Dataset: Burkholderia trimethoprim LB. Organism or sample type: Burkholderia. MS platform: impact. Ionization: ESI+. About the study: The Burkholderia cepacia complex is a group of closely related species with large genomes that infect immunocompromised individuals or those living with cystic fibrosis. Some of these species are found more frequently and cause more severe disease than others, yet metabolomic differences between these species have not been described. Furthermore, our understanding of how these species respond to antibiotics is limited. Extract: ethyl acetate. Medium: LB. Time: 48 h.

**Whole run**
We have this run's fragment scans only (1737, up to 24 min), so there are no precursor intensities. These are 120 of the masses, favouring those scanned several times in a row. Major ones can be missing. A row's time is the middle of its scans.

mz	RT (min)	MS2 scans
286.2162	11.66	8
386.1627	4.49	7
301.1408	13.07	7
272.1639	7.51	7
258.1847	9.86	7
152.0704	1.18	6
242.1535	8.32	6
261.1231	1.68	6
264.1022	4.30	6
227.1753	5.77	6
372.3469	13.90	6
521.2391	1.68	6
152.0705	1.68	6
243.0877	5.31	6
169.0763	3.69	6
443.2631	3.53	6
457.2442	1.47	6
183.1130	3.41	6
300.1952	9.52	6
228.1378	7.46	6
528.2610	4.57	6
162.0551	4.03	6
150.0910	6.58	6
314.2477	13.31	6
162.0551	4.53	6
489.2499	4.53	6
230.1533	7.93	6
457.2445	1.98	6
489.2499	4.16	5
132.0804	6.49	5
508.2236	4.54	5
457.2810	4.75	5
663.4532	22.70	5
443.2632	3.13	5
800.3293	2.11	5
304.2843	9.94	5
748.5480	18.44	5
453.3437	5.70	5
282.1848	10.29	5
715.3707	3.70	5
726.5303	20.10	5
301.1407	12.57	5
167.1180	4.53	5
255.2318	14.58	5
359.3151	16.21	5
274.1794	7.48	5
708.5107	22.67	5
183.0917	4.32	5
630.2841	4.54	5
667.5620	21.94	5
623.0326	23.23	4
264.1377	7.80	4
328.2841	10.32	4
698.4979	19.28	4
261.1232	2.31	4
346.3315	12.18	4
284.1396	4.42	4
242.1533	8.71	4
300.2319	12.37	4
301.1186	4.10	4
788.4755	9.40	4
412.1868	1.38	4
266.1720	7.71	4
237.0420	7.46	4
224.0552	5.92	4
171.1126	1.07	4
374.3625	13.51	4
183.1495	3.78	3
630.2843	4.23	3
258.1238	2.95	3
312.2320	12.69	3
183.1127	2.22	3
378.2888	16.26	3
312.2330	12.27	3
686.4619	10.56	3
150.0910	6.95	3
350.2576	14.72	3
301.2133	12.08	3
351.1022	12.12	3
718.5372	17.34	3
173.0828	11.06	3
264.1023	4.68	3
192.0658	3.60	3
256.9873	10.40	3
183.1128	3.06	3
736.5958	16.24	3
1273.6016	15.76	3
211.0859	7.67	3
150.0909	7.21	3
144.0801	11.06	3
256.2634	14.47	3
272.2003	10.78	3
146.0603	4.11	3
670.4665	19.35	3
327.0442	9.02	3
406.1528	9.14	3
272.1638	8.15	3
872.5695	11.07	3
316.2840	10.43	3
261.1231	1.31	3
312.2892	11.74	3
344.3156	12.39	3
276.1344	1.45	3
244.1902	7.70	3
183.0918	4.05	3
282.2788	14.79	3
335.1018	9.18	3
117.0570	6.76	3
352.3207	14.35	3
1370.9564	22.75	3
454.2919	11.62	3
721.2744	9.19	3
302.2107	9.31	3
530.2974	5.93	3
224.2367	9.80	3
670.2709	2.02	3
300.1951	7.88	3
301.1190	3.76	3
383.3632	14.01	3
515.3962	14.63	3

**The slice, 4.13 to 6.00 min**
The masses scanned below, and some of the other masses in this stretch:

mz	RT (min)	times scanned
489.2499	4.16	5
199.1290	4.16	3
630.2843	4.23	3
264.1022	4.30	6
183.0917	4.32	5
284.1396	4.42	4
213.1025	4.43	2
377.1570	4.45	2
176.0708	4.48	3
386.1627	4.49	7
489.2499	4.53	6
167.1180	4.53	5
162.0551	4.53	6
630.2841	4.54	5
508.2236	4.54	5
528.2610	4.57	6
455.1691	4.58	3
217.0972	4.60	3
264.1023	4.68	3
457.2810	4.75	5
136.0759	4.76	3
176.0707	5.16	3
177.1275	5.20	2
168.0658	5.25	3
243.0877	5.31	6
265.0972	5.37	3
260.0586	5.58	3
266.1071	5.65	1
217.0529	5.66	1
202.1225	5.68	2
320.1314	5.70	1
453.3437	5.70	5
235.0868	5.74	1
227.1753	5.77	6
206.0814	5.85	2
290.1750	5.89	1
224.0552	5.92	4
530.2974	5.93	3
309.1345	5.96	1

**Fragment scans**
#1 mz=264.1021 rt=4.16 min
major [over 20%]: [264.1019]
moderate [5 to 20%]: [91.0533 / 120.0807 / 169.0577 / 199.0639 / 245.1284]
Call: Tentative composition C17H14NO2+. A better scan would help confirm this.

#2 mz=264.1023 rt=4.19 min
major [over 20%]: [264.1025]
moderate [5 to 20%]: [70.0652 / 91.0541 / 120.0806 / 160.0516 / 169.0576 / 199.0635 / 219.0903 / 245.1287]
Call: Tentative composition C17H14NO2+. A better scan would help confirm this.

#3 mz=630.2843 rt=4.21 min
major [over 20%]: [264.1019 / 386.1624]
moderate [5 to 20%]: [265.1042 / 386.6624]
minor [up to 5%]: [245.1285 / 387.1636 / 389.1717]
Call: Tentative formulas, best first: C32H44N3O8S+ 0.11. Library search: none.

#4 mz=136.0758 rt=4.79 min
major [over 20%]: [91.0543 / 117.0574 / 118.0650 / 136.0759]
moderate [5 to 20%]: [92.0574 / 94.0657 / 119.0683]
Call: Ion formula C8H10NO+; adduct and structure open. Class: Organooxygen compounds.
Assigned peaks:
m/z 91.0543 C7H7+ loss of CH3NO
m/z 94.0657 C6H8N+ loss of C2H2O
m/z 117.0574 C8H7N+•
m/z 118.0650 C8H8N+ loss of H2O
m/z 136.0759 precursor

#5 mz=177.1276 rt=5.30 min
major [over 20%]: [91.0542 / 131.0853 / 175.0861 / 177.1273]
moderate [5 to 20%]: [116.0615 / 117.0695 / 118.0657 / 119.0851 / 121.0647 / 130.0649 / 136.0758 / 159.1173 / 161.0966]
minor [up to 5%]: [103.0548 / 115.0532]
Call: Ion C12H17O+, likely [M+H]+ of C12H16O; structure open.
Assigned peaks:
m/z 91.0542 C7H7+ loss of C5H10O
m/z 103.0548 C8H7+ loss of C4H10O
m/z 115.0532 C9H7+
m/z 116.0615 C9H8+•
m/z 117.0695 C9H9+ loss of C3H8O
m/z 119.0851 C9H11+ loss of C3H6O
m/z 121.0647 C8H9O+ loss of C4H8
m/z 131.0853 C10H11+ loss of C2H6O
m/z 159.1173 C12H15+ loss of H2O
m/z 161.0966 C11H13O+ loss of CH4
m/z 177.1273 precursor

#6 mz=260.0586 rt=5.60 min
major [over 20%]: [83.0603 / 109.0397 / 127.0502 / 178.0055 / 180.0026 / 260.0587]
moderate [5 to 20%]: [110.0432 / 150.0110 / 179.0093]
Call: Ion C13H11ClN3O+, likely [M+H]+ of C13H10ClN3O; structure open.
Assigned peaks:
m/z 83.0603 C4H7N2+
m/z 109.0397 C5H5N2O+
m/z 150.0110 C8H5ClN+
m/z 178.0055 C9H5ClNO+ loss of C4H6N2
m/z 260.0587 precursor

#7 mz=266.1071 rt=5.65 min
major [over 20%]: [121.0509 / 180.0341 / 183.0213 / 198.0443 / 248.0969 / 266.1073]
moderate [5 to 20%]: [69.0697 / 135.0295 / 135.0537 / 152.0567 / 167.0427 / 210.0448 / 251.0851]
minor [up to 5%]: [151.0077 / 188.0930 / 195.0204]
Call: Ion C11H16N5OS+, likely [M+H]+ of C11H15N5OS; structure open. Class: Imidazopyrimidines.
Candidates for C11H15N5OS [M+H]+, with the chance of each:
CC(C)=CCNc1nc(S(C)=O)nc2nc[nH]c12 (in silico) 0.21
something else 0.79
Assigned peaks:
m/z 69.0697 C5H9+
m/z 121.0509 C5H5N4+
m/z 135.0295 C5H3N4O+
m/z 135.0537 C5H5N5+•
m/z 151.0077 C5H3N4S+
m/z 152.0567 C5H6N5O+
m/z 180.0341 C6H6N5S+ loss of C5H10O
m/z 183.0213 C5H5N5OS+•
m/z 188.0930 C9H10N5+ loss of C2H6OS
m/z 198.0443 C6H8N5OS+ loss of C5H8
m/z 210.0448 C7H8N5OS+ loss of C4H8
m/z 248.0969 C11H14N5S+ loss of H2O
m/z 266.1073 precursor

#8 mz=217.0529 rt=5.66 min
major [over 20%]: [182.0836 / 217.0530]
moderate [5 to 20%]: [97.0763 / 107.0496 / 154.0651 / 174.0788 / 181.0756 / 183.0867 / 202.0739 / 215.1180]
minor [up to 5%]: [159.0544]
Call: Ion C12H10ClN2+, likely [M+H]+ of C12H9ClN2; structure open.
Candidates for C12H9ClN2 [M+H]+, with the chance of each:
6-chloro-1-methyl-9H-pyrido[3,4-b]indole, Cc1nccc2c1[nH]c1ccc(Cl)cc12 0.16
ClCc1nccc2c1[nH]c1ccccc12 (in silico) 0.11
7-chloro-1-methyl-9H-pyrido[3,4-b]indole, Cc1nccc2c1[nH]c1cc(Cl)ccc12 0.08
3-chloro-1-methyl-9H-pyrido[3,4-b]indole, Cc1nc(Cl)cc2c1[nH]c1ccccc12 0.03
something else 0.62
Assigned peaks:
m/z 154.0651 C11H8N+ loss of CH2ClN
m/z 181.0756 C12H9N2+ loss of HCl
m/z 182.0836 C12H10N2+•
m/z 217.0530 precursor

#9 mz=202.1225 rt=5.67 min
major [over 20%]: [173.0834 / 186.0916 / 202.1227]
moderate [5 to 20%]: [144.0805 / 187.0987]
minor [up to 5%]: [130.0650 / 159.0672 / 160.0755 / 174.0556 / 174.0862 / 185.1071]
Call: Ion C13H16NO+, likely [M+H]+ of C13H15NO; structure open. Class: Quinolines and derivatives.
Candidates for C13H15NO [M+H]+, with the chance of each:
3-methyl-2-propyl-1H-quinolin-4-one, CCCc1[nH]c2ccccc2c(=O)c1C (in silico) 0.10
2,3-diethyl-1H-quinolin-4-one, CCc1[nH]c2ccccc2c(=O)c1CC 0.07
2-butan-2-yl-1H-quinolin-4-one, CCC(C)c1cc(=O)c2ccccc2[nH]1 0.05
4-methoxy-2-propylquinoline, CCCc1cc(OC)c2ccccc2n1 0.05
something else 0.73
Assigned peaks:
m/z 130.0650 C9H8N+ loss of C4H8O
m/z 144.0805 C10H10N+ loss of C3H6O
m/z 159.0672 C10H9NO+•
m/z 160.0755 C10H10NO+ loss of C3H6
m/z 173.0834 C11H11NO+•
m/z 186.0916 C12H12NO+ loss of CH4
m/z 187.0987 C12H13NO+•
m/z 202.1227 precursor

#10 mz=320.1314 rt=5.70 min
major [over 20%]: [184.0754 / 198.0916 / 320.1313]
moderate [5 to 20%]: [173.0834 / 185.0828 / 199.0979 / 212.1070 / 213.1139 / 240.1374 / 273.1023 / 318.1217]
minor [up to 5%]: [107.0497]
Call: Tentative formulas, best first: C17H22NO3S+ 0.71. The first would be C17H21NO3S as [M+H]+. Assuming C17H22NO3S+: fragment formulas: 240.1374 C16H18NO+, 212.1070 C14H14NO+, 198.0916 C13H12NO+, 184.0754 C12H10NO+, 107.0497 C7H7O+. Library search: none.

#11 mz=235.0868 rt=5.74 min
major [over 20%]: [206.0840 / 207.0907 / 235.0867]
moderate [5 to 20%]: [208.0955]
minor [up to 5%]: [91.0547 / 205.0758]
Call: Ion C15H11N2O+, likely [M+H]+ of C15H10N2O; structure open.
Assigned peaks:
m/z 91.0547 C7H7+
m/z 205.0758 C14H9N2+ loss of CH2O
m/z 206.0840 C14H10N2+•
m/z 207.0907 C14H11N2+ loss of CO
m/z 235.0867 precursor

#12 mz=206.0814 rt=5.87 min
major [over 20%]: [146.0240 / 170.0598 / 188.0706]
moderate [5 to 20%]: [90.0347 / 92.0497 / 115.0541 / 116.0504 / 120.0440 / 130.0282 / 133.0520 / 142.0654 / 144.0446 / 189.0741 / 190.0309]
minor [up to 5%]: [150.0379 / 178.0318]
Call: Ion C11H12NO3+, likely [M+H]+ of C11H11NO3; structure open.
Assigned peaks:
m/z 90.0347 C6H4N+
m/z 92.0497 C6H6N+
m/z 115.0541 C9H7+ loss of C2H5NO3
m/z 116.0504 C8H6N+ loss of C3H6O3
m/z 120.0440 C7H6NO+ loss of C4H6O2
m/z 142.0654 C10H8N+ loss of CH2O2 + H2O
m/z 144.0446 C9H6NO+ loss of C2H6O2
m/z 170.0598 C11H8NO+ loss of 2 H2O
m/z 188.0706 C11H10NO2+ loss of H2O

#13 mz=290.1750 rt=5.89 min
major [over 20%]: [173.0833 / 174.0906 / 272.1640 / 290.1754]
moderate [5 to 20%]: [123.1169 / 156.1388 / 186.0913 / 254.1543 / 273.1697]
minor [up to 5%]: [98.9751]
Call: Ion formula C17H24NO3+; adduct and structure open. Class: Quinolines and derivatives.
Assigned peaks:
m/z 123.1169 C9H15+
m/z 156.1388 C9H18NO+
m/z 173.0833 C11H11NO+•
m/z 174.0906 C11H12NO+
m/z 186.0913 C12H12NO+
m/z 254.1543 C17H20NO+ loss of 2 H2O
m/z 272.1640 C17H22NO2+ loss of H2O
m/z 290.1754 precursor

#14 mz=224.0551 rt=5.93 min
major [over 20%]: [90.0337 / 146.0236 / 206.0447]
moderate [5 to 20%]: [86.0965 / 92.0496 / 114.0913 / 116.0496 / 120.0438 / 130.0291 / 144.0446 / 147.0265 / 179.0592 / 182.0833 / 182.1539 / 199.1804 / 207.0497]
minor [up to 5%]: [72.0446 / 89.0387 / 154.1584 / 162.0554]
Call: [M+H]+ of C10H9NO5; best candidate, uncertain: 2-(2-carboxyacetamido)benzoic acid, O=C(O)CC(=O)Nc1ccccc1C(=O)O. Class: Benzene and substituted derivatives.
Candidates for C10H9NO5 [M+H]+, with the chance of each:
2-(2-carboxyacetamido)benzoic acid, O=C(O)CC(=O)Nc1ccccc1C(=O)O 0.52
2-[(2-methoxy-2-oxoacetyl)amino]benzoic acid, COC(=O)C(=O)Nc1ccccc1C(=O)O (in silico) 0.06
something else 0.42
Assigned peaks:
m/z 90.0337 C6H4N+
m/z 92.0496 C6H6N+
m/z 116.0496 C8H6N+
m/z 120.0438 C7H6NO+
m/z 144.0446 C9H6NO+ loss of CH4O4
m/z 206.0447 C10H8NO4+ loss of H2O

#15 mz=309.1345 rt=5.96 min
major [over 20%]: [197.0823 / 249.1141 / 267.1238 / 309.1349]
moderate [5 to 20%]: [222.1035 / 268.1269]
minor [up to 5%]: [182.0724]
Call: C17H17N4O2+ fits the precursor's mass; [M+H]+ of C17H16N4O2. Structure not assigned.
Assigned peaks:
m/z 197.0823 C11H9N4+
m/z 249.1141 C15H13N4+ loss of C2H4O2
m/z 267.1238 C15H15N4O+ loss of C2H2O
m/z 309.1349 precursor

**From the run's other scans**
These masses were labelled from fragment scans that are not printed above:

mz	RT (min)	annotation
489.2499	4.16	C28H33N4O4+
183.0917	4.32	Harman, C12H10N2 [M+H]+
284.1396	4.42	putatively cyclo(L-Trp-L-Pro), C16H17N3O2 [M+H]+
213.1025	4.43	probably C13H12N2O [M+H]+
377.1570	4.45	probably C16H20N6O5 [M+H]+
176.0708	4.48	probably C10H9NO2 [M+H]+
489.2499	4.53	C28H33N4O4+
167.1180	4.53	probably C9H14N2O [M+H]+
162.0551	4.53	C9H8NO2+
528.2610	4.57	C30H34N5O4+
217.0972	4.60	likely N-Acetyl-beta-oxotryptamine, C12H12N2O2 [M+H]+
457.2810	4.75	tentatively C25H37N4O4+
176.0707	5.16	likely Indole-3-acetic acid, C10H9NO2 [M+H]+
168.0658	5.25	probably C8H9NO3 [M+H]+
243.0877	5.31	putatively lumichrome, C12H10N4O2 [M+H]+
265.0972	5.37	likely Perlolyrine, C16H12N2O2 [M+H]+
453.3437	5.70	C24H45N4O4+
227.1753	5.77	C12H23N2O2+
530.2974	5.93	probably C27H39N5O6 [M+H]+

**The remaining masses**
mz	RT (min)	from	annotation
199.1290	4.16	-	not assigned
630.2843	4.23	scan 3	not assigned
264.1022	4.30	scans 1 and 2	tentatively C17H14NO2+
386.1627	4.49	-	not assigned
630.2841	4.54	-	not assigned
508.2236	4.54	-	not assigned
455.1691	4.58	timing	probably [2M+Na]+ of the molecule that gives 217.0972 (likely N-Acetyl-beta-oxotryptamine)
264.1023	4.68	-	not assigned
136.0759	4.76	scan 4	C8H10NO+
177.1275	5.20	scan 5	probably C12H16O [M+H]+
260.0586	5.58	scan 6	probably C13H10ClN3O [M+H]+
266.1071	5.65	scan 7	probably C11H15N5OS [M+H]+
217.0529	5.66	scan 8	probably C12H9ClN2 [M+H]+
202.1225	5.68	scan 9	probably C13H15NO [M+H]+
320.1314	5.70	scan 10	not assigned
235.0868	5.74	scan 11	probably C15H10N2O [M+H]+
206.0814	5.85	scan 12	probably C11H11NO3 [M+H]+
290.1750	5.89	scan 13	C17H24NO3+
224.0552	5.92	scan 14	tentatively 2-(2-carboxyacetamido)benzoic acid, C10H9NO5 [M+H]+
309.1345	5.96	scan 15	probably C17H16N4O2 [M+H]+

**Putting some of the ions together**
- At 4.60 min, 2 masses probably come from one molecule, likely N-Acetyl-beta-oxotryptamine (C12H12N2O2): 217.0972 [M+H]+ and 455.1691 [2M+Na]+.